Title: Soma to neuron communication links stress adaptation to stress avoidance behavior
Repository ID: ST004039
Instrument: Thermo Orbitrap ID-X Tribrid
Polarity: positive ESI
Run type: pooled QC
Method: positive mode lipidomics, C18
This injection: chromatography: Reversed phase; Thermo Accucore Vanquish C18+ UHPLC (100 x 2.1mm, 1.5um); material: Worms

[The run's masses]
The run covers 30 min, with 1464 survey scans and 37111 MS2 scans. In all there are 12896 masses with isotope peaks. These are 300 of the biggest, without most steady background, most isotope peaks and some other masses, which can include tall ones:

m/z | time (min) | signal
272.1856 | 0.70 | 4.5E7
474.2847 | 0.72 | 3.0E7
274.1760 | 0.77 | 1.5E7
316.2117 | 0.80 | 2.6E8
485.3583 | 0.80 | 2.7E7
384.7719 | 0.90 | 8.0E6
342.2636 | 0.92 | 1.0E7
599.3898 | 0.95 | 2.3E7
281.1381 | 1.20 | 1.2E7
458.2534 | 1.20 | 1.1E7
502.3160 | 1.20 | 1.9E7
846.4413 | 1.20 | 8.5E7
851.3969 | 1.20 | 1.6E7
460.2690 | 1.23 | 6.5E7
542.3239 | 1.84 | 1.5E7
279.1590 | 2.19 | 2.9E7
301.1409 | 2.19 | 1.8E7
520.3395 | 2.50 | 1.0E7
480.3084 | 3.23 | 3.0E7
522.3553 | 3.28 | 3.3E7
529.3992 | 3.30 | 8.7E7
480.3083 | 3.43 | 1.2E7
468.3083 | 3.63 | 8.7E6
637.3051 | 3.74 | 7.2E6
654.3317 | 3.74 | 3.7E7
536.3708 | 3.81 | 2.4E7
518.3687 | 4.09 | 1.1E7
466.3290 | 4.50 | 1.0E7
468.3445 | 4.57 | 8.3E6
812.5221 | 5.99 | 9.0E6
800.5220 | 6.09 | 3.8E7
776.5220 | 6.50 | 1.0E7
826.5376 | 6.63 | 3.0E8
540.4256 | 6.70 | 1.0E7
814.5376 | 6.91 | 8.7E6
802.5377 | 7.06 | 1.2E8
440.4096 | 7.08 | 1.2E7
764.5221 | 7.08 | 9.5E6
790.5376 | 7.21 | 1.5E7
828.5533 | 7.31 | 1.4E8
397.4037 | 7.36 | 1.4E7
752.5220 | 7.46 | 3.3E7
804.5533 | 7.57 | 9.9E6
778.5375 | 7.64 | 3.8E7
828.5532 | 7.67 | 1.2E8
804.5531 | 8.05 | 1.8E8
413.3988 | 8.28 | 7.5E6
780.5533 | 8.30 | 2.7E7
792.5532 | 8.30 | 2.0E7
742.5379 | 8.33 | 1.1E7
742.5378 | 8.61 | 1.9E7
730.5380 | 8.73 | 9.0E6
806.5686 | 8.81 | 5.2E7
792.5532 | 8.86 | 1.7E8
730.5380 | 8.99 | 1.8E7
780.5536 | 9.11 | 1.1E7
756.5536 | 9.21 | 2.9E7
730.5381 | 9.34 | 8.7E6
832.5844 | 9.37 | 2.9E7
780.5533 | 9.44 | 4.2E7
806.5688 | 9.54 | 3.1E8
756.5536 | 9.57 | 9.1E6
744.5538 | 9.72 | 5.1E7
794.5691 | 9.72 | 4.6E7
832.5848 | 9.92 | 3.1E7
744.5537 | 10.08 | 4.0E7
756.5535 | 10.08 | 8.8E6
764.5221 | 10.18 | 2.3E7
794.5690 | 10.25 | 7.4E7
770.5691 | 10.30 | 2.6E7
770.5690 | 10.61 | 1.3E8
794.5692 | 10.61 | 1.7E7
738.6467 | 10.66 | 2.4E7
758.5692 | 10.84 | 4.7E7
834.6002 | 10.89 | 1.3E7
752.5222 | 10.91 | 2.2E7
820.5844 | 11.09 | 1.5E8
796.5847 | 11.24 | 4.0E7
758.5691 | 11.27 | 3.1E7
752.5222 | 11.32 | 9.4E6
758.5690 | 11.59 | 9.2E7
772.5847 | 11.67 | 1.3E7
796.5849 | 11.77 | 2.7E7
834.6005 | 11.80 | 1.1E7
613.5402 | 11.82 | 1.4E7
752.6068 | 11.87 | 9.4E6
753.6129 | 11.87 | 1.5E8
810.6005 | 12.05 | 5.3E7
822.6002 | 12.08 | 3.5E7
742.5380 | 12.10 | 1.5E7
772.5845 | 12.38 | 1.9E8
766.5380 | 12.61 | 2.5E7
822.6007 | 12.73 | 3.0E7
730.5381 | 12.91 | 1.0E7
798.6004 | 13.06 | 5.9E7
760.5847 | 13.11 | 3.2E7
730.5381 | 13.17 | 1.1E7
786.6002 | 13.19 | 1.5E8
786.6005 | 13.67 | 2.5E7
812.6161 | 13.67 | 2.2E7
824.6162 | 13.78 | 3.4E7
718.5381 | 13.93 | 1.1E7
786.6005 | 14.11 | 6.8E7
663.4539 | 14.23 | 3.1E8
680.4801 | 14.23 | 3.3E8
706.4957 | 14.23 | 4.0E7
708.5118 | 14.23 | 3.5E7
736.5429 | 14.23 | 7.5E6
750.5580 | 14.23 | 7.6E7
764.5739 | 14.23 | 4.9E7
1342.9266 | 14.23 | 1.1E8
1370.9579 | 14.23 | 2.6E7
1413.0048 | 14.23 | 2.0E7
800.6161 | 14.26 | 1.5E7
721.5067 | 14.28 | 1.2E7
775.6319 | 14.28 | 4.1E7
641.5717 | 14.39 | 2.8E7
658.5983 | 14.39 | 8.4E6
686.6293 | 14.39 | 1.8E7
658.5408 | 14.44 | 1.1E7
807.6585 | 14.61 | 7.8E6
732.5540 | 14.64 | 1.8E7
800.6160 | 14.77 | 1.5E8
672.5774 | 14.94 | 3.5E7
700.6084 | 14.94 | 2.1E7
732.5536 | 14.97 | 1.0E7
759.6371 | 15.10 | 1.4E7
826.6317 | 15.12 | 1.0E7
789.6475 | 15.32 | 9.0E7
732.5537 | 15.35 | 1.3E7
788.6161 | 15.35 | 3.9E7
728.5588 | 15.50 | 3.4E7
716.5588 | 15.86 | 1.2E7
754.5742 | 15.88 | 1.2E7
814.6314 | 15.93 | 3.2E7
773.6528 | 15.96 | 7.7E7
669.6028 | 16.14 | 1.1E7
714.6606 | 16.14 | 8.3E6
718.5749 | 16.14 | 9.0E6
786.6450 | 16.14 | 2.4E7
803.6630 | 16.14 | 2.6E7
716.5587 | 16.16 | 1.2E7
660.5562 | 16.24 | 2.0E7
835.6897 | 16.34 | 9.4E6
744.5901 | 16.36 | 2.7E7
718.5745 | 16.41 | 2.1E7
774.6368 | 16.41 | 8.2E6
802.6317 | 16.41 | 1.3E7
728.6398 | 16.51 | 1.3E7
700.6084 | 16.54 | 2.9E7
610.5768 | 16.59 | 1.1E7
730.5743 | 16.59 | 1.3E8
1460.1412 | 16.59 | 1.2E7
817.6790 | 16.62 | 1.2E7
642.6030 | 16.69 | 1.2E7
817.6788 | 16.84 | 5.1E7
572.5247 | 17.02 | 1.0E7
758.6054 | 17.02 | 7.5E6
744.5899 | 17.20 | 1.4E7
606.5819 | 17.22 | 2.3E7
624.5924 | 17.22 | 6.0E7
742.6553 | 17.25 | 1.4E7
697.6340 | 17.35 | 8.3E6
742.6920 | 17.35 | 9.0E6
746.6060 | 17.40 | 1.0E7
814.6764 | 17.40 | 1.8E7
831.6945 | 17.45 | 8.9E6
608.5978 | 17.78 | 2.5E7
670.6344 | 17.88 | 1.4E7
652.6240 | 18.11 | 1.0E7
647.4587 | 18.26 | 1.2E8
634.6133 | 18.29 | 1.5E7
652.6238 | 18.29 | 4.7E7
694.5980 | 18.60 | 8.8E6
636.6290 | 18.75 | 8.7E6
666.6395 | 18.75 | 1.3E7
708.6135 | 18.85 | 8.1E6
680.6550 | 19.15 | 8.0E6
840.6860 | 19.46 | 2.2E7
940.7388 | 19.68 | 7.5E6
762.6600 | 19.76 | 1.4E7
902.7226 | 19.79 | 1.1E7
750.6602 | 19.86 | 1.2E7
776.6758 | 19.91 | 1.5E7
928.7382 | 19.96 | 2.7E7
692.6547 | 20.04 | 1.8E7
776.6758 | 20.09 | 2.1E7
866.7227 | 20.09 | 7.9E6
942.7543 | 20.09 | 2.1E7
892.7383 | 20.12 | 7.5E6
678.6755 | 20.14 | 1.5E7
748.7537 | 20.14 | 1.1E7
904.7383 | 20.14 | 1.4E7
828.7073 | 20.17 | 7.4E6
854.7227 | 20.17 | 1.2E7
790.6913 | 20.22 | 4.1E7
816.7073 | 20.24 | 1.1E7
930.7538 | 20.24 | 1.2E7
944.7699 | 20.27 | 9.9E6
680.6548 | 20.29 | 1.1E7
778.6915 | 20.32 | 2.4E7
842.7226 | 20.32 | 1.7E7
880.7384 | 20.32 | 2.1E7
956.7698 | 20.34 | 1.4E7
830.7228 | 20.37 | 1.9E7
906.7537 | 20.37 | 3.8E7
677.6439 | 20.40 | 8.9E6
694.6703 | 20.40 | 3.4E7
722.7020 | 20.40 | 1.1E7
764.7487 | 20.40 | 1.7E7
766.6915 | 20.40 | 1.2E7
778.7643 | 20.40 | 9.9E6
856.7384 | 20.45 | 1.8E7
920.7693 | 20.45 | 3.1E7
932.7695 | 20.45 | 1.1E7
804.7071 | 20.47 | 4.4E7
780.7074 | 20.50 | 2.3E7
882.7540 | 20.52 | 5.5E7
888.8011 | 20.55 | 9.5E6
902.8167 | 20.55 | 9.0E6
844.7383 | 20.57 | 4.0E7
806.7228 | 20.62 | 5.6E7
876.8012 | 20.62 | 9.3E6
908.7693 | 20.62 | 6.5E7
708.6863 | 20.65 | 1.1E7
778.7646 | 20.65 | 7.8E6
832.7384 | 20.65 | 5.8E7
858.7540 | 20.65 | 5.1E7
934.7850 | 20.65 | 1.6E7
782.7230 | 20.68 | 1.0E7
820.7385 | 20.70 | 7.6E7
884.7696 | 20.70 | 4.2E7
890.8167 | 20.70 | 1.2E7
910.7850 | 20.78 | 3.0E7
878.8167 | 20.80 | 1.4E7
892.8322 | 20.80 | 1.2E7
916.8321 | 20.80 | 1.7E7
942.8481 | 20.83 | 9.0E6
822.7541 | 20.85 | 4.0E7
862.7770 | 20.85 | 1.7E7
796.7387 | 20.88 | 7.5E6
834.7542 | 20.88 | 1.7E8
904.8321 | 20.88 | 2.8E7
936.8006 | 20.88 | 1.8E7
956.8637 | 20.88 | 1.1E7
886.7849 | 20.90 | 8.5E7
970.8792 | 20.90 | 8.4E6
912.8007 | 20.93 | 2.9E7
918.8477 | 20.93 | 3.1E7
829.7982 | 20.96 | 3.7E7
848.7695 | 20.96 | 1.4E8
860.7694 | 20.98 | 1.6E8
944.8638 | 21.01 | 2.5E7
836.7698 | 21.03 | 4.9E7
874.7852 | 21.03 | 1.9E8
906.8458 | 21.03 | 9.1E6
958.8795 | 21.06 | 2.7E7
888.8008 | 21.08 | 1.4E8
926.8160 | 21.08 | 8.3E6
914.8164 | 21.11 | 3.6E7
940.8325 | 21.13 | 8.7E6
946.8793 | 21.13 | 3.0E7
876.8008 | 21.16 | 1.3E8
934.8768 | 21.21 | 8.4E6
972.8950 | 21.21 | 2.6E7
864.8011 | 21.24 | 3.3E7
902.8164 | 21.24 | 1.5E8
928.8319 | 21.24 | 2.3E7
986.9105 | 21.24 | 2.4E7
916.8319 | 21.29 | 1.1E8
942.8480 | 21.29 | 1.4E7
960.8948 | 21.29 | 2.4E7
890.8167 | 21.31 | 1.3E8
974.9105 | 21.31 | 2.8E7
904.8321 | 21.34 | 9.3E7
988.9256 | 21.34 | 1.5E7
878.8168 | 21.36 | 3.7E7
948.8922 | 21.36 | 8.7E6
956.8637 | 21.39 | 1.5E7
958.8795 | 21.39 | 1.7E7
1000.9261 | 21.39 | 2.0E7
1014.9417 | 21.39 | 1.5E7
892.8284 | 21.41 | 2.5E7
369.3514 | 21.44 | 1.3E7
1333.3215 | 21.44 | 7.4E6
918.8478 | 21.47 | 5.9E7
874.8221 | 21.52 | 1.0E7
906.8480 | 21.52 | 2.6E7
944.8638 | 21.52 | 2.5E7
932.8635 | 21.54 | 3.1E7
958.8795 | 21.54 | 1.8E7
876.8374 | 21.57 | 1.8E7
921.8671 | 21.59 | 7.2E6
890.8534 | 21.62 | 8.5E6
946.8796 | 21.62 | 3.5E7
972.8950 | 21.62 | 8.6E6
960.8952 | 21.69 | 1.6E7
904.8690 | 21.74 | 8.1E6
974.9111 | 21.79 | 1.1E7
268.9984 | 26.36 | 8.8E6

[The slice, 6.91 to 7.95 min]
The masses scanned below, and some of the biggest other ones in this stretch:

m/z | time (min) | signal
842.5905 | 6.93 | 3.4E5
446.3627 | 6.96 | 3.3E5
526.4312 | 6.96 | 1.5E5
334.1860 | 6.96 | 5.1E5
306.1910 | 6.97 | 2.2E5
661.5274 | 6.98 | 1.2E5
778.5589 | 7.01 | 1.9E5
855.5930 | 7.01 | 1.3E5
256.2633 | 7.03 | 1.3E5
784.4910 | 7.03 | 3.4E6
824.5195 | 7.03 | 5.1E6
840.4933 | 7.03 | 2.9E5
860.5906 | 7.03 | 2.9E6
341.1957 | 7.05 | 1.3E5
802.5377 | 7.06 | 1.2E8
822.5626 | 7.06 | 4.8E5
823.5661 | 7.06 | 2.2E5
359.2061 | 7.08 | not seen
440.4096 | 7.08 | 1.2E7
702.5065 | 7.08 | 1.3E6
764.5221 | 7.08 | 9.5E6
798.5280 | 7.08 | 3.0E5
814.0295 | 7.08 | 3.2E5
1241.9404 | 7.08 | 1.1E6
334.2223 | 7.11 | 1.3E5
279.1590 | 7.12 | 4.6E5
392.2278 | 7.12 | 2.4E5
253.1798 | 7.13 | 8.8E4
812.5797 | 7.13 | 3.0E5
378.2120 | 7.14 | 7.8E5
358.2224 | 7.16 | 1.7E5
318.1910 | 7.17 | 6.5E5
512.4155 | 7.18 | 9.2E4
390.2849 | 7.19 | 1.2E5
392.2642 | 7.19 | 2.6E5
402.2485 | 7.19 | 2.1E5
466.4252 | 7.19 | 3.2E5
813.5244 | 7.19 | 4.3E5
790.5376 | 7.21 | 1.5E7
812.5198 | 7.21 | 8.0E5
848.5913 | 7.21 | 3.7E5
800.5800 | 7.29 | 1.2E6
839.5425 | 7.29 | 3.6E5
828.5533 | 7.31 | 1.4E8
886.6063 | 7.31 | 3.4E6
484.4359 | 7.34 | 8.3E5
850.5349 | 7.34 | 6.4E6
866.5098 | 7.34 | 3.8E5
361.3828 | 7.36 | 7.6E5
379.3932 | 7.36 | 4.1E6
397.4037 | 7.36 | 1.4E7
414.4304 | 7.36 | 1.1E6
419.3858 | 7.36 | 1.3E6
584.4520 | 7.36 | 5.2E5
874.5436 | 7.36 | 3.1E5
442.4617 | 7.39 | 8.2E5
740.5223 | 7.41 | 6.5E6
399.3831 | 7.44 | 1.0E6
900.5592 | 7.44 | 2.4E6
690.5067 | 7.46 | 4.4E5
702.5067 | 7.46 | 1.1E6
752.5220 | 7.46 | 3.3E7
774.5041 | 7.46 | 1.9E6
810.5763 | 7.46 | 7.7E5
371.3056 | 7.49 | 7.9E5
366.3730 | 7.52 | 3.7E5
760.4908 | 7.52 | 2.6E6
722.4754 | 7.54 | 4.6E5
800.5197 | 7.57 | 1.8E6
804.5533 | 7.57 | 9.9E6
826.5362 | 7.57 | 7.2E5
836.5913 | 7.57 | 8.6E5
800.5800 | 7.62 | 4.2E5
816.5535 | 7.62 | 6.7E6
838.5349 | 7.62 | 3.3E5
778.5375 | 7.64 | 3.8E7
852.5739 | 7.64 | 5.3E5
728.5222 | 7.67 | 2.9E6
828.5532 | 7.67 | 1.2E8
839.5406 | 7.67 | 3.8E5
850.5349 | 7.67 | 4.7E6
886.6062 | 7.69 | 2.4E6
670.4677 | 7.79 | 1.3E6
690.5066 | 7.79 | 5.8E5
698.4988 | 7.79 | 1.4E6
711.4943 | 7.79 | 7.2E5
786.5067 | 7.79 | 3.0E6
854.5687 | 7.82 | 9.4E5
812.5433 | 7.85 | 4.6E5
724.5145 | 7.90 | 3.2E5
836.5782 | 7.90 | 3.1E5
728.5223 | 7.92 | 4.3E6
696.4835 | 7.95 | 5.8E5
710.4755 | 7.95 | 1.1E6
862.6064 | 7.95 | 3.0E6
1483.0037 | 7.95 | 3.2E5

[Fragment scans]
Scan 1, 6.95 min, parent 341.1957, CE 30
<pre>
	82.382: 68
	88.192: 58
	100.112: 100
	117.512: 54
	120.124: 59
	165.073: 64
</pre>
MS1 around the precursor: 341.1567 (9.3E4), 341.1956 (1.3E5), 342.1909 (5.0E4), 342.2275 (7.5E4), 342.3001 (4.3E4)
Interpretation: Ion formula probably C18H29O6+. Another ion of the same compound would help confirm this. Much of the strong signal is not assigned to this ion. The spectrum may be mixed.

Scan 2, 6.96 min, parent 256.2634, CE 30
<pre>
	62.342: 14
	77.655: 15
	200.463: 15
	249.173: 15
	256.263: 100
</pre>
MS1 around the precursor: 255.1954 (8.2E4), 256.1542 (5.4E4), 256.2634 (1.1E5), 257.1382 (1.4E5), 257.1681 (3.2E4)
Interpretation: Ion formula probably C16H34NO+. Possibly formed in the source.

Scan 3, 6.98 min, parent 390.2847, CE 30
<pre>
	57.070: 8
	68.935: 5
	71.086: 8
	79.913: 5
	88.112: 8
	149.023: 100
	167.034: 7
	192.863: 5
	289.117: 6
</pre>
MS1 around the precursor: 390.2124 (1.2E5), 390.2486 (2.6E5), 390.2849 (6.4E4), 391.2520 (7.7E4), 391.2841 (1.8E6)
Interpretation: Fragments with one fitting formula: 88.112 C5H14N+, 71.086 C5H11+, 57.070 C4H9+. Formula: undetermined. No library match. The spectrum may be mixed.

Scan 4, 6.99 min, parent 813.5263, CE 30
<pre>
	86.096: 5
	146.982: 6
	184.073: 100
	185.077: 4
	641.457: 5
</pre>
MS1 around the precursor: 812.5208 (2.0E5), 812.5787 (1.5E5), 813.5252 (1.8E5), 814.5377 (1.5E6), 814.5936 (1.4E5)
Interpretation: Composition C45H76NNaO8P+; not identified further. Confidence 0.91. Likely class: Glycerophospholipids. The selected precursor is its M+1 isotope peak.

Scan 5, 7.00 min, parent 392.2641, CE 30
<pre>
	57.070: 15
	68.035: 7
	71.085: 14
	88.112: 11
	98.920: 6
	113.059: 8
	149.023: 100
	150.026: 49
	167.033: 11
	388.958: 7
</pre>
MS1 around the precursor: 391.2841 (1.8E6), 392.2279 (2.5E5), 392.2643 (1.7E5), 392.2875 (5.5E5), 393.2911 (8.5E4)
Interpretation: Ion formula probably C19H38NO7+. Another ion of the same compound would help confirm this. Confidence 0.78. The spectrum may be mixed.
Fragment ions: 167.033 C8H7O4+; 149.023 C8H5O3+; 113.059 C6H9O2+; 88.112 C5H14N+; 71.085 C5H11+; 57.070 C4H9+

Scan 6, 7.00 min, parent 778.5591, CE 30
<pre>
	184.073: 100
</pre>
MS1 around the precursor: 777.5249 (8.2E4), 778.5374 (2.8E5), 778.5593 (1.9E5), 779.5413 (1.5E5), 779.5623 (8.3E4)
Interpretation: Likely the lipid PS 35:0 (C41H80NO10P, [M+H]+). Confidence 0.86. The spectrum may be mixed.
Fragment ions: 184.073 C5H15NO4P+

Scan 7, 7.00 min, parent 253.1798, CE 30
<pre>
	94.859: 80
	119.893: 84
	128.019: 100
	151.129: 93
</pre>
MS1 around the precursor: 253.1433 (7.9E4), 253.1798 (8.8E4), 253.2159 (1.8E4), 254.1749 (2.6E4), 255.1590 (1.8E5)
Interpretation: Ion formula probably C15H25O3+. This scan alone may not settle the call. Much of the strong signal is not assigned to this ion. The spectrum may be mixed.

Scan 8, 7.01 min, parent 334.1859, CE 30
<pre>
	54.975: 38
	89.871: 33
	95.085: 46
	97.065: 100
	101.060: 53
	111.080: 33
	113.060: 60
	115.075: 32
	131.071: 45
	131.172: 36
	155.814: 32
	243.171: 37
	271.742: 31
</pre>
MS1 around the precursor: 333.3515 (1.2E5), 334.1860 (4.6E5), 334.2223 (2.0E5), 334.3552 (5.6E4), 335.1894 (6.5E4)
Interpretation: C15H28NO7+; most likely C15H24O7 as [M+NH4]+. No structure assigned. This scan alone may not settle the call. Confidence 0.75.
Fragment ions: 131.071 C6H11O3+; 115.075 C6H11O2+; 113.060 C6H9O2+; 111.080 C7H11O+; 101.060 C5H9O2+; 97.065 C6H9O+; 95.085 C7H11+

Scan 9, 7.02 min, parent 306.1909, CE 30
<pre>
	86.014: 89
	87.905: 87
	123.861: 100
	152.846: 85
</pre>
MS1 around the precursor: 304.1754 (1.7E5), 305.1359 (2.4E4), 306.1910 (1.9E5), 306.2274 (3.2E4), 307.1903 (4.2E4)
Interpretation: Ion formula probably C14H28NO6+. This scan alone may not settle the call. Much of the strong signal is not assigned to this ion.

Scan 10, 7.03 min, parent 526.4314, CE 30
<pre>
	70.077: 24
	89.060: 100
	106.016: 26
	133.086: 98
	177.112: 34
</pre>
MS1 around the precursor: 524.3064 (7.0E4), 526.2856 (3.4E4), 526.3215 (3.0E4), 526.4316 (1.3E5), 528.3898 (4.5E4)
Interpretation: Ion formula probably C27H60NO8+. Confidence 0.61.

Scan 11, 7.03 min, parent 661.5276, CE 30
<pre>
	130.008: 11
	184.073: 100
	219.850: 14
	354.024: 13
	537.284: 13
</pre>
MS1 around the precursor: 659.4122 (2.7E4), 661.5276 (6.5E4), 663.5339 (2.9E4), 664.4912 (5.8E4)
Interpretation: sphingomyelin; SM 31:1;O2; C36H73N2O6P; [M+H]+.
Fragment ions: 184.073 C5H15NO4P+

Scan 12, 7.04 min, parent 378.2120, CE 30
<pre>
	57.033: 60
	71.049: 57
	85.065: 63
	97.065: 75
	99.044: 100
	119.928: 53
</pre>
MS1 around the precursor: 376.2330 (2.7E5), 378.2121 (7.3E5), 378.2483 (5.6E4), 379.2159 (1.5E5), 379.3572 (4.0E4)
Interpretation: C17H32NO8+; most likely C17H28O8 as [M+NH4]+. No structure assigned. This scan alone may not settle the call. Confidence 0.86.
Fragment ions: 99.044 C5H7O2+; 97.065 C6H9O+; 85.065 C5H9O+; 71.049 C4H7O+; 57.033 C3H5O+
Structure candidates for C17H28O8 [M+NH4]+, most likely first: C(OCC(COCC1CO1)(COCC1CO1)COCC1CO1)C1CO1 (0.34); CCC(=O)OCC(COC(=O)CC)(COC(=O)CC)COC(=O)CC (0.05); something else (0.61)

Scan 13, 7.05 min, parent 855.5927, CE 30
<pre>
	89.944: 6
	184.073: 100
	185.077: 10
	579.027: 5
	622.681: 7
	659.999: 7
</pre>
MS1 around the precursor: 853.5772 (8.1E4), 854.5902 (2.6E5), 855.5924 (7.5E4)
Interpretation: A weak lead: PS 41:4, C47H84NO10P, [M+H]+. The selected precursor is its M+1 isotope peak. Confidence 0.69.

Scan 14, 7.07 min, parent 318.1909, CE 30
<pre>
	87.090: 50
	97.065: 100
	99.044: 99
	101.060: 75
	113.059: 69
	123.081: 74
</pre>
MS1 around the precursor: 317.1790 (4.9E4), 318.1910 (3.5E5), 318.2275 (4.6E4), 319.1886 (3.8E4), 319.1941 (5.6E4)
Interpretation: Ion formula probably C15H28NO6+. Confidence 0.87.
Fragment ions: 123.081 C8H11O+; 113.059 C6H9O2+; 101.060 C5H9O2+; 99.044 C5H7O2+; 97.065 C6H9O+

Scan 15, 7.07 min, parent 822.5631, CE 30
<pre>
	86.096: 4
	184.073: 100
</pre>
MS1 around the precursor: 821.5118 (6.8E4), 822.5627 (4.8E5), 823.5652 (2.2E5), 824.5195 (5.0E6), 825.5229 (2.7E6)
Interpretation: Ion formula probably C44H82NNaO9P+. Another ion of the same compound would help confirm this. Confidence 0.77.
Fragment ions: 86.096 C5H12N+

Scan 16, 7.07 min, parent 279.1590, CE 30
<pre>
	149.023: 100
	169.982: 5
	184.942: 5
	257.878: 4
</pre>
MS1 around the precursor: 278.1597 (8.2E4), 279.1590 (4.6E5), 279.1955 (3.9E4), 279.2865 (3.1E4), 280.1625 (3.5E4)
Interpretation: Composition C16H23O4+; not identified further. Confidence 0.91.
Fragment ions: 149.023 C8H5O3+
Structure candidates for C16H22O4 [M+H]+, most likely first: Dibutyl phthalate, CCCCOC(=O)c1ccccc1C(=O)OCCCC (0.26); Diisobutyl phthalate, CC(C)COC(=O)c1ccccc1C(=O)OCC(C)C (0.05); Octyl hydrogen phthalate, CCCCCCCCOC(=O)c1ccccc1C(=O)O (0.05); MEHP, CCCCC(CC)COC(=O)c1ccccc1C(=O)O (0.03); something else (0.61)

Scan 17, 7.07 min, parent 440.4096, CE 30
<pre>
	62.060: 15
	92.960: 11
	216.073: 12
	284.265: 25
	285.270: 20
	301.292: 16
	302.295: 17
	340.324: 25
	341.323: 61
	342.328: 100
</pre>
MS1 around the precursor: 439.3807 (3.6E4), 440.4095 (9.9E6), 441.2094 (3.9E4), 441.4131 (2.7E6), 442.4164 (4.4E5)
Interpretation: Ion formula probably C27H54NO3+. This scan alone may not settle the call.

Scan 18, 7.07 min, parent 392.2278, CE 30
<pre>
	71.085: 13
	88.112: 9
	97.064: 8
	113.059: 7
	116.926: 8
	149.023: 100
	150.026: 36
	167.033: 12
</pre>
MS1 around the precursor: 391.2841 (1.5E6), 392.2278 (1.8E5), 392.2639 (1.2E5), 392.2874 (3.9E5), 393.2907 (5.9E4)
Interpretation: Ion formula probably C18H34NO8+. This spectrum alone may not be enough to confirm it. Confidence 0.63. The spectrum may be mixed.
Fragment ions: 167.033 C8H7O4+; 149.023 C8H5O3+; 113.059 C6H9O2+; 97.064 C6H9O+; 88.112 C5H14N+; 71.085 C5H11+

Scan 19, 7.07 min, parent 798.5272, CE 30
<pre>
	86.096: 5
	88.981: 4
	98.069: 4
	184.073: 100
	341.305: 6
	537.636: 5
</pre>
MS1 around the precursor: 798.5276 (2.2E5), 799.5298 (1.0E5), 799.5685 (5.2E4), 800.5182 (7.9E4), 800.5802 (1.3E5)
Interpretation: Ion formula probably C43H77NO10P+. Confidence 0.68.
Fragment ions: 341.305 C21H41O3+; 184.073 C5H15NO4P+; 86.096 C5H12N+

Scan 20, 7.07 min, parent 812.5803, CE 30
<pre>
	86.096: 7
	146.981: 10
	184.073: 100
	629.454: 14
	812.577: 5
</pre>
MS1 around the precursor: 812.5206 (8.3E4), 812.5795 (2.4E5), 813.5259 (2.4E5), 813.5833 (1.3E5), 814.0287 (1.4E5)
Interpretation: Ion formula probably C45H83NO9P+.
Fragment ions: 812.577 C45H83NO9P+ precursor; 629.454 C35H66O7P+; 184.073 C5H15NO4P+; 86.096 C5H12N+

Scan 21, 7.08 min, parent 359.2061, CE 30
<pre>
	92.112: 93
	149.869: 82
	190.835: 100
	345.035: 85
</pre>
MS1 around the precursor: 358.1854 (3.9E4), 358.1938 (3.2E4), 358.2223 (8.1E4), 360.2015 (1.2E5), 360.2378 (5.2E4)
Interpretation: Ion formula probably C18H31O7+. Another ion of the same compound would help confirm this. Much of the strong signal is not assigned to this ion.

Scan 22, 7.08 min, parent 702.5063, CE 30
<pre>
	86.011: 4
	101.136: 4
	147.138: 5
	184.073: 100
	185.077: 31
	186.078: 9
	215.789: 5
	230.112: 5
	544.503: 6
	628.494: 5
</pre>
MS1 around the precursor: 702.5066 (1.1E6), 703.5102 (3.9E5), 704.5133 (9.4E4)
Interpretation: Lipid: PC 30:2 (C38H72NO8P, [M+H]+).
Fragment ions: 184.073 C5H15NO4P+; 147.138 C8H19O2+

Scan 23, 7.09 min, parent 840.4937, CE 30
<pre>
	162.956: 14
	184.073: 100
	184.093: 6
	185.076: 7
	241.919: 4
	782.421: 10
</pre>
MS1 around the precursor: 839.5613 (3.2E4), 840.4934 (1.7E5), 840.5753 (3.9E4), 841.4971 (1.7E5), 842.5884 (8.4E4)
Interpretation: C46H76KNO8P+; most likely C46H76NO8P as [M+K]+. No structure assigned. Confidence 0.76. Likely class: Glycerophospholipids. Another ion of the same compound would help confirm this.
Fragment ions: 162.956 C2H5KO4P+

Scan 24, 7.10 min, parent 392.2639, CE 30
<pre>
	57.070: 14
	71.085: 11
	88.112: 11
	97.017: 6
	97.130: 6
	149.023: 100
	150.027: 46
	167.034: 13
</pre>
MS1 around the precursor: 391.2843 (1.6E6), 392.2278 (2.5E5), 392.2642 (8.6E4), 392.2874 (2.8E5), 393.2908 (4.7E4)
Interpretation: Ion formula probably C19H38NO7+. Another ion of the same compound would help confirm this. Confidence 0.74. The spectrum may be mixed.
Fragment ions: 167.034 C8H7O4+; 149.023 C8H5O3+; 88.112 C5H14N+; 71.085 C5H11+; 57.070 C4H9+

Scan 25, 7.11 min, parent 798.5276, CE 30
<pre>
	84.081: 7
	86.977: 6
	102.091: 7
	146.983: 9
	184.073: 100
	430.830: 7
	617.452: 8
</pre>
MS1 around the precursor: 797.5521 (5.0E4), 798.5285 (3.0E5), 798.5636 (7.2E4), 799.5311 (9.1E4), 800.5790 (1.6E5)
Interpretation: Likely the lipid PS 37:4 (C43H76NO10P, [M+H]+). Confidence 0.84.
Fragment ions: 617.452 C34H66O7P+; 184.073 C5H15NO4P+; 102.091 C5H12NO+; 84.081 C5H10N+

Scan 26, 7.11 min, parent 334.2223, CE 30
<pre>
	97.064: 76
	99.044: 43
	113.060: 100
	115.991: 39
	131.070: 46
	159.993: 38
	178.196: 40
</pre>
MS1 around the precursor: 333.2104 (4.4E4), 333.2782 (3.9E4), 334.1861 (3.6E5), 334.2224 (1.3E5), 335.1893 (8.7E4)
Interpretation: Composition C16H32NO6+; not identified further. This scan alone may not settle the call. Confidence 0.93. The spectrum may be mixed.
Fragment ions: 131.070 C6H11O3+; 113.060 C6H9O2+; 99.044 C5H7O2+; 97.064 C6H9O+

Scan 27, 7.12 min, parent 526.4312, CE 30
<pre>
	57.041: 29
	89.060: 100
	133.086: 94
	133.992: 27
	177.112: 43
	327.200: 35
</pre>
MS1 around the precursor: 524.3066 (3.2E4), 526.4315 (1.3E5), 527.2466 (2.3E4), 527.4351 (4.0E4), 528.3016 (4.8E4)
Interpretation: C27H60NO8+; most likely C27H56O8 as [M+NH4]+. No structure assigned. Confidence 0.96. Likely class: Organooxygen compounds.
Structure candidates for C27H56O8 [M+NH4]+, most likely first: CCCCCCCCCCCCCOCCOCCOCCOCCOCCOCCOCCO (0.19); CCCCCCCCCCCC(C)OCCOCCOCCOCCOCCOCCOCCO (in silico) (0.10); something else (0.71)

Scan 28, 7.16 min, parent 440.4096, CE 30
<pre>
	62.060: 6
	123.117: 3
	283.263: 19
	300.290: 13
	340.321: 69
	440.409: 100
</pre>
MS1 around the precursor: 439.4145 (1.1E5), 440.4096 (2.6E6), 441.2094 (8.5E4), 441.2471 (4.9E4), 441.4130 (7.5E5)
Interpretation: C27H54NO3+; most likely C27H53NO3 as [M+H]+. No structure assigned. Confidence 0.97. Likely class: Fatty Acyls.
Fragment ions: 440.409 C27H54NO3+ precursor; 340.321 C21H42NO2+; 300.290 C18H38NO2+; 283.263 C18H35O2+; 123.117 C9H15+; 62.060 C2H8NO+
Structure candidates for C27H53NO3 [M+H]+, most likely first: CCCCCCCCCCCCCCCC(=O)OCCN1C(C)(C)CC(O)CC1(C)C (in silico) (0.20); something else (0.80)

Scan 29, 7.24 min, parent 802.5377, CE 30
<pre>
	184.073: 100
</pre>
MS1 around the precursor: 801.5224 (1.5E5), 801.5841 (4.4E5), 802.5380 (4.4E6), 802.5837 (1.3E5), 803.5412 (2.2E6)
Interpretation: Appears at about the same time as scan 23, and the two masses fit one molecule, C46H76NO8P, as [M+K]+ there and [M+H]+ here. The ion is then C46H77NO8P+.
Fragment ions: 184.073 C5H15NO4P+

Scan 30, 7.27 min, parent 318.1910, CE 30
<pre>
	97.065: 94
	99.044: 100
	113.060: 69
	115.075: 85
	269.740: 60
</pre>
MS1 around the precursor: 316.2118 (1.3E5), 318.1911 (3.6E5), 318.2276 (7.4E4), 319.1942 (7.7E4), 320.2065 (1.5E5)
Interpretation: Ion formula probably C15H28NO6+. Confidence 0.80.
Fragment ions: 115.075 C6H11O2+; 113.060 C6H9O2+; 99.044 C5H7O2+; 97.065 C6H9O+

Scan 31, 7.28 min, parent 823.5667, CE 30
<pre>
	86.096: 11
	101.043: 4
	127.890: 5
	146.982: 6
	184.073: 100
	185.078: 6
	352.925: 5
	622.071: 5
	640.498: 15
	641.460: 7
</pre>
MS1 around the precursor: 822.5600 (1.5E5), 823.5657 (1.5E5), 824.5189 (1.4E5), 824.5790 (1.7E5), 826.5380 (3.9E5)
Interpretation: A weak lead: PC 38:6;O, C46H80NO9P, [M+H]+. The selected precursor is its M+1 isotope peak. Confidence 0.64.

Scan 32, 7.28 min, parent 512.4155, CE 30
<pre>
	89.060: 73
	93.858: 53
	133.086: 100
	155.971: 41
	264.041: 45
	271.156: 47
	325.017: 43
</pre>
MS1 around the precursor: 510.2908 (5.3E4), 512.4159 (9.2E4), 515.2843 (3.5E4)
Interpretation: Ion formula probably C26H58NO8+.

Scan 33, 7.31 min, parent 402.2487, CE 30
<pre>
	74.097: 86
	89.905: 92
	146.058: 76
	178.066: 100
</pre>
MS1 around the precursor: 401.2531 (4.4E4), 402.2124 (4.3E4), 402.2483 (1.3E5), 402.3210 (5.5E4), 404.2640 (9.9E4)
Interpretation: Ion formula probably C20H36NO7+. Another ion of the same compound would help confirm this. Confidence 0.74.
Fragment ions: 178.066 C13H8N+; 74.097 C4H12N+

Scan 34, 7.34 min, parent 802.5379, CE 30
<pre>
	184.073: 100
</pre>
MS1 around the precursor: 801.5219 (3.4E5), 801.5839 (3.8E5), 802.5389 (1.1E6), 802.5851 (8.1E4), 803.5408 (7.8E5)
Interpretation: This mass peaks at the same time as that of scan 23, and the two masses fit one molecule, C46H76NO8P, as [M+K]+ there and [M+H]+ here. Going by this scan only: Ion formula probably C44H78NNaO8P+. Confidence 0.87. Likely class: Glycerophospholipids.

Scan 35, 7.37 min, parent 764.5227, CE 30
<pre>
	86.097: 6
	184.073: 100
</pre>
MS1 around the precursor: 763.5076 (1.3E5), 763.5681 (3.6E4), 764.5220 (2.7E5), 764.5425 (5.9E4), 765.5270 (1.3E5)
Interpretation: C43H75NO8P+; most likely C43H74NO8P as [M+H]+. No structure assigned. Confidence 0.76. Likely class: Glycerophospholipids.
Fragment ions: 184.073 C5H15NO4P+; 86.097 C5H12N+

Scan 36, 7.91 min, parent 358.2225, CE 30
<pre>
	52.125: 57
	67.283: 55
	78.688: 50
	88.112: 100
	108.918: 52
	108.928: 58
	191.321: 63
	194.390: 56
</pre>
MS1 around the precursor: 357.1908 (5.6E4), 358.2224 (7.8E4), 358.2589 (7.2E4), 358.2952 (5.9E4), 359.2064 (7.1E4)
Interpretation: Ion formula probably C18H32NO6+. Another ion of the same compound would help confirm this. Much of the strong signal is not assigned to this ion. The spectrum may be mixed.

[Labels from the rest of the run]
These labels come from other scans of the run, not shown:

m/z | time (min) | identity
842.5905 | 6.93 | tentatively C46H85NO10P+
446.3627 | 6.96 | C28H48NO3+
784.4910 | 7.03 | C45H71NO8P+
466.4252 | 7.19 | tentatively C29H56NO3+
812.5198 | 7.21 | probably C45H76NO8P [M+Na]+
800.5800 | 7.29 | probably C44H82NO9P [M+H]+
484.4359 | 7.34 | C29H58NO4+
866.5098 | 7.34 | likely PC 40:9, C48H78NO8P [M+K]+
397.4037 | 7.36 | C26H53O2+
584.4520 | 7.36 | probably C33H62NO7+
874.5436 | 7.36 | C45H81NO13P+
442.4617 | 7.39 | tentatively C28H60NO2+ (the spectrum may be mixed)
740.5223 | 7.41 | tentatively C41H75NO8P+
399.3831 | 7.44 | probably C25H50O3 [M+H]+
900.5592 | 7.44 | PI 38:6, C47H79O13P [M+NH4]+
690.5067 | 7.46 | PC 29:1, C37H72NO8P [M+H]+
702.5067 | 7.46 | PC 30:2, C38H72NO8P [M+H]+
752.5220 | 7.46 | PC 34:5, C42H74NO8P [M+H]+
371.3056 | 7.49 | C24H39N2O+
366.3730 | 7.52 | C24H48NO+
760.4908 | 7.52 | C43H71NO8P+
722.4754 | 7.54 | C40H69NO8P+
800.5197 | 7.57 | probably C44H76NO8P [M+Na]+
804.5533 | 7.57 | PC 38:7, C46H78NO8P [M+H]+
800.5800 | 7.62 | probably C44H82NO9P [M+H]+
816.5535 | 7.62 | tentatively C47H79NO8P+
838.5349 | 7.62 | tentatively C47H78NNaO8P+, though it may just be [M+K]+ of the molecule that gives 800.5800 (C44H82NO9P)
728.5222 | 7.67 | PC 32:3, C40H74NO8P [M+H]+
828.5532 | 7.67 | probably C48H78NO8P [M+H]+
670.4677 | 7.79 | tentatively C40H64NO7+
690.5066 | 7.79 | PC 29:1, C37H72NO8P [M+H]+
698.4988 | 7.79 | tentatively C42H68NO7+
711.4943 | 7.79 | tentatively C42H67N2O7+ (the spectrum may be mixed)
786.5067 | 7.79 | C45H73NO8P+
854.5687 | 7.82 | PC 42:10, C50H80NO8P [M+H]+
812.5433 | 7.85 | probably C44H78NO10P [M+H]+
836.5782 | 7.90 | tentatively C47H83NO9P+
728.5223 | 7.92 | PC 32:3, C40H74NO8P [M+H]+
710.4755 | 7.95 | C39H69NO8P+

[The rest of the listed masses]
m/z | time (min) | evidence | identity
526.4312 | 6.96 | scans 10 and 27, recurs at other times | probably C27H56O8 [M+NH4]+ (perhaps background, or a peak's tail)
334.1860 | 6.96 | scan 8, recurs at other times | probably C15H24O7 [M+NH4]+ (perhaps background, or a peak's tail)
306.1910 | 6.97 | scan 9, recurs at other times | tentatively C14H28NO6+ (the spectrum may be mixed) (perhaps background, or a peak's tail)
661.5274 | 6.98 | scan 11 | SM 31:1;O2, C36H73N2O6P [M+H]+
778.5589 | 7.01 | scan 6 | likely PS 35:0, C41H80NO10P [M+H]+ (the spectrum may be mixed)
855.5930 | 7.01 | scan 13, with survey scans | probably an isotope peak of 854.5901
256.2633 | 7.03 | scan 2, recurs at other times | tentatively C16H34NO+ (perhaps background, or a peak's tail)
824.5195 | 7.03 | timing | probably [M+Na]+ of the molecule that gives 802.5377 (C46H76NO8P)
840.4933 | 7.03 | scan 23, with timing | probably [M+K]+ of the molecule that gives 802.5377 (C46H76NO8P)
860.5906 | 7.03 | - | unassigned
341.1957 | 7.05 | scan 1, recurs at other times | tentatively C18H29O6+ (the spectrum may be mixed) (perhaps background, or a peak's tail)
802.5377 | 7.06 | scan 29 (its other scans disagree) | probably C46H76NO8P [M+H]+
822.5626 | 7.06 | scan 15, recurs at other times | tentatively C44H82NNaO9P+ (perhaps background, or a peak's tail)
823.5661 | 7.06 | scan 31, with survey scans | probably an isotope peak of 822.5626
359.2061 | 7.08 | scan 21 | tentatively C18H31O7+ (the spectrum may be mixed) (not in the survey scan, so doubtful)
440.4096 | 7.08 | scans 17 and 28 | probably C27H53NO3 [M+H]+
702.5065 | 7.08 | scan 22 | PC 30:2, C38H72NO8P [M+H]+
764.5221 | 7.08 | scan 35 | probably C43H74NO8P [M+H]+
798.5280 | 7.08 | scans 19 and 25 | likely PS 37:4, C43H76NO10P [M+H]+
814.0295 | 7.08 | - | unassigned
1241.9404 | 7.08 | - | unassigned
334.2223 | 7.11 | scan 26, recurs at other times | probably C16H32NO6+ (the spectrum may be mixed) (perhaps background, or a peak's tail)
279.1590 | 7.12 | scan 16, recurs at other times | C16H23O4+ (perhaps background, or a peak's tail)
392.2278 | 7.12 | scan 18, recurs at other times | tentatively C18H34NO8+ (the spectrum may be mixed) (perhaps background, or a peak's tail)
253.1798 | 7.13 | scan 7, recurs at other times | tentatively C15H25O3+ (the spectrum may be mixed) (perhaps background, or a peak's tail)
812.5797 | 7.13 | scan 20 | tentatively C45H83NO9P+
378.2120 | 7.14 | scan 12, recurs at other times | probably C17H28O8 [M+NH4]+ (perhaps background, or a peak's tail)
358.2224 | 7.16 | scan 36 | tentatively C18H32NO6+ (the spectrum may be mixed)
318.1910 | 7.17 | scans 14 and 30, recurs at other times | tentatively C15H28NO6+ (perhaps background, or a peak's tail)
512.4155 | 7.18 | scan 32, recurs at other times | tentatively C26H58NO8+ (perhaps background, or a peak's tail)
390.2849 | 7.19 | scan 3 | unassigned
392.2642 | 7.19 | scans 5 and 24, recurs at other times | tentatively C19H38NO7+ (the spectrum may be mixed) (perhaps background, or a peak's tail)
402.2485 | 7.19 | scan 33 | tentatively C20H36NO7+
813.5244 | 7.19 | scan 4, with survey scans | probably an isotope peak of 812.5198
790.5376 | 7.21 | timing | probably [M+H]+ of the molecule that gives 812.5198 (C45H76NO8P)
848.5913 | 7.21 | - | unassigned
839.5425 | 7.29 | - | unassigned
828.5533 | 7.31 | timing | probably [M+H]+ of the molecule that gives 866.5098 (likely PC 40:9)
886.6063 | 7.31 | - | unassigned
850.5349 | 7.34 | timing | probably [M+Na]+ of the molecule that gives 866.5098 (likely PC 40:9)
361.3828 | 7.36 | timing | probably [M+H-2H2O]+ of the molecule that gives 397.4037 (C26H52O2)
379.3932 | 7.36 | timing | probably [M+H-H2O]+ of the molecule that gives 397.4037 (C26H52O2)
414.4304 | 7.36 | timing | probably [M+NH4]+ of the molecule that gives 397.4037 (C26H52O2)
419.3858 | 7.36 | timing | probably [M+Na]+ of the molecule that gives 397.4037 (C26H52O2)
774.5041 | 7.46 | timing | probably [M+Na]+ of the molecule that gives 752.5220 (PC 34:5)
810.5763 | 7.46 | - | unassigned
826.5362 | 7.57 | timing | probably [M+Na]+ of the molecule that gives 804.5533 (PC 38:7)
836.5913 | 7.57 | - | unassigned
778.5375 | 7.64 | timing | probably [M+H]+ of the molecule that gives 800.5197 (C44H76NO8P)
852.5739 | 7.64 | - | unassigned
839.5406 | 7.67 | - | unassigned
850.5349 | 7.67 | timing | probably [M+Na]+ of the molecule that gives 828.5532 (C48H78NO8P)
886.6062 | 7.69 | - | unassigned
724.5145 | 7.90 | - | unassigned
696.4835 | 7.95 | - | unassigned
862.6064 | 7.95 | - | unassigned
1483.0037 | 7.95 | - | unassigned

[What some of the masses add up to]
- At 7.06 min, 3 masses probably come from one molecule, C46H76NO8P: 802.5377 [M+H]+, 824.5195 [M+Na]+ and 840.4933 [M+K]+.
- At 7.21 min, 2 masses probably come from one molecule, C45H76NO8P: 812.5198 [M+Na]+ and 790.5376 [M+H]+.
- At 7.34 min, 3 masses probably come from one molecule, likely PC 40:9 (C48H78NO8P): 866.5098 [M+K]+, 828.5533 [M+H]+ and 850.5349 [M+Na]+.
- At 7.36 min, 5 masses probably come from one molecule, C26H52O2: 397.4037 [M+H]+, 419.3858 [M+Na]+, 414.4304 [M+NH4]+, 379.3932 [M+H-H2O]+ and 361.3828 [M+H-2H2O]+.
- At 7.46 min, 2 masses probably come from one molecule, PC 34:5 (C42H74NO8P): 752.5220 [M+H]+ and 774.5041 [M+Na]+.
- At 7.57 min, 2 masses probably come from one molecule, PC 38:7 (C46H78NO8P): 804.5533 [M+H]+ and 826.5362 [M+Na]+.
- At 7.57 min, 2 masses probably come from one molecule, C44H76NO8P: 800.5197 [M+Na]+ and 778.5375 [M+H]+.
- At 7.67 min, 2 masses probably come from one molecule, C48H78NO8P: 828.5532 [M+H]+ and 850.5349 [M+Na]+.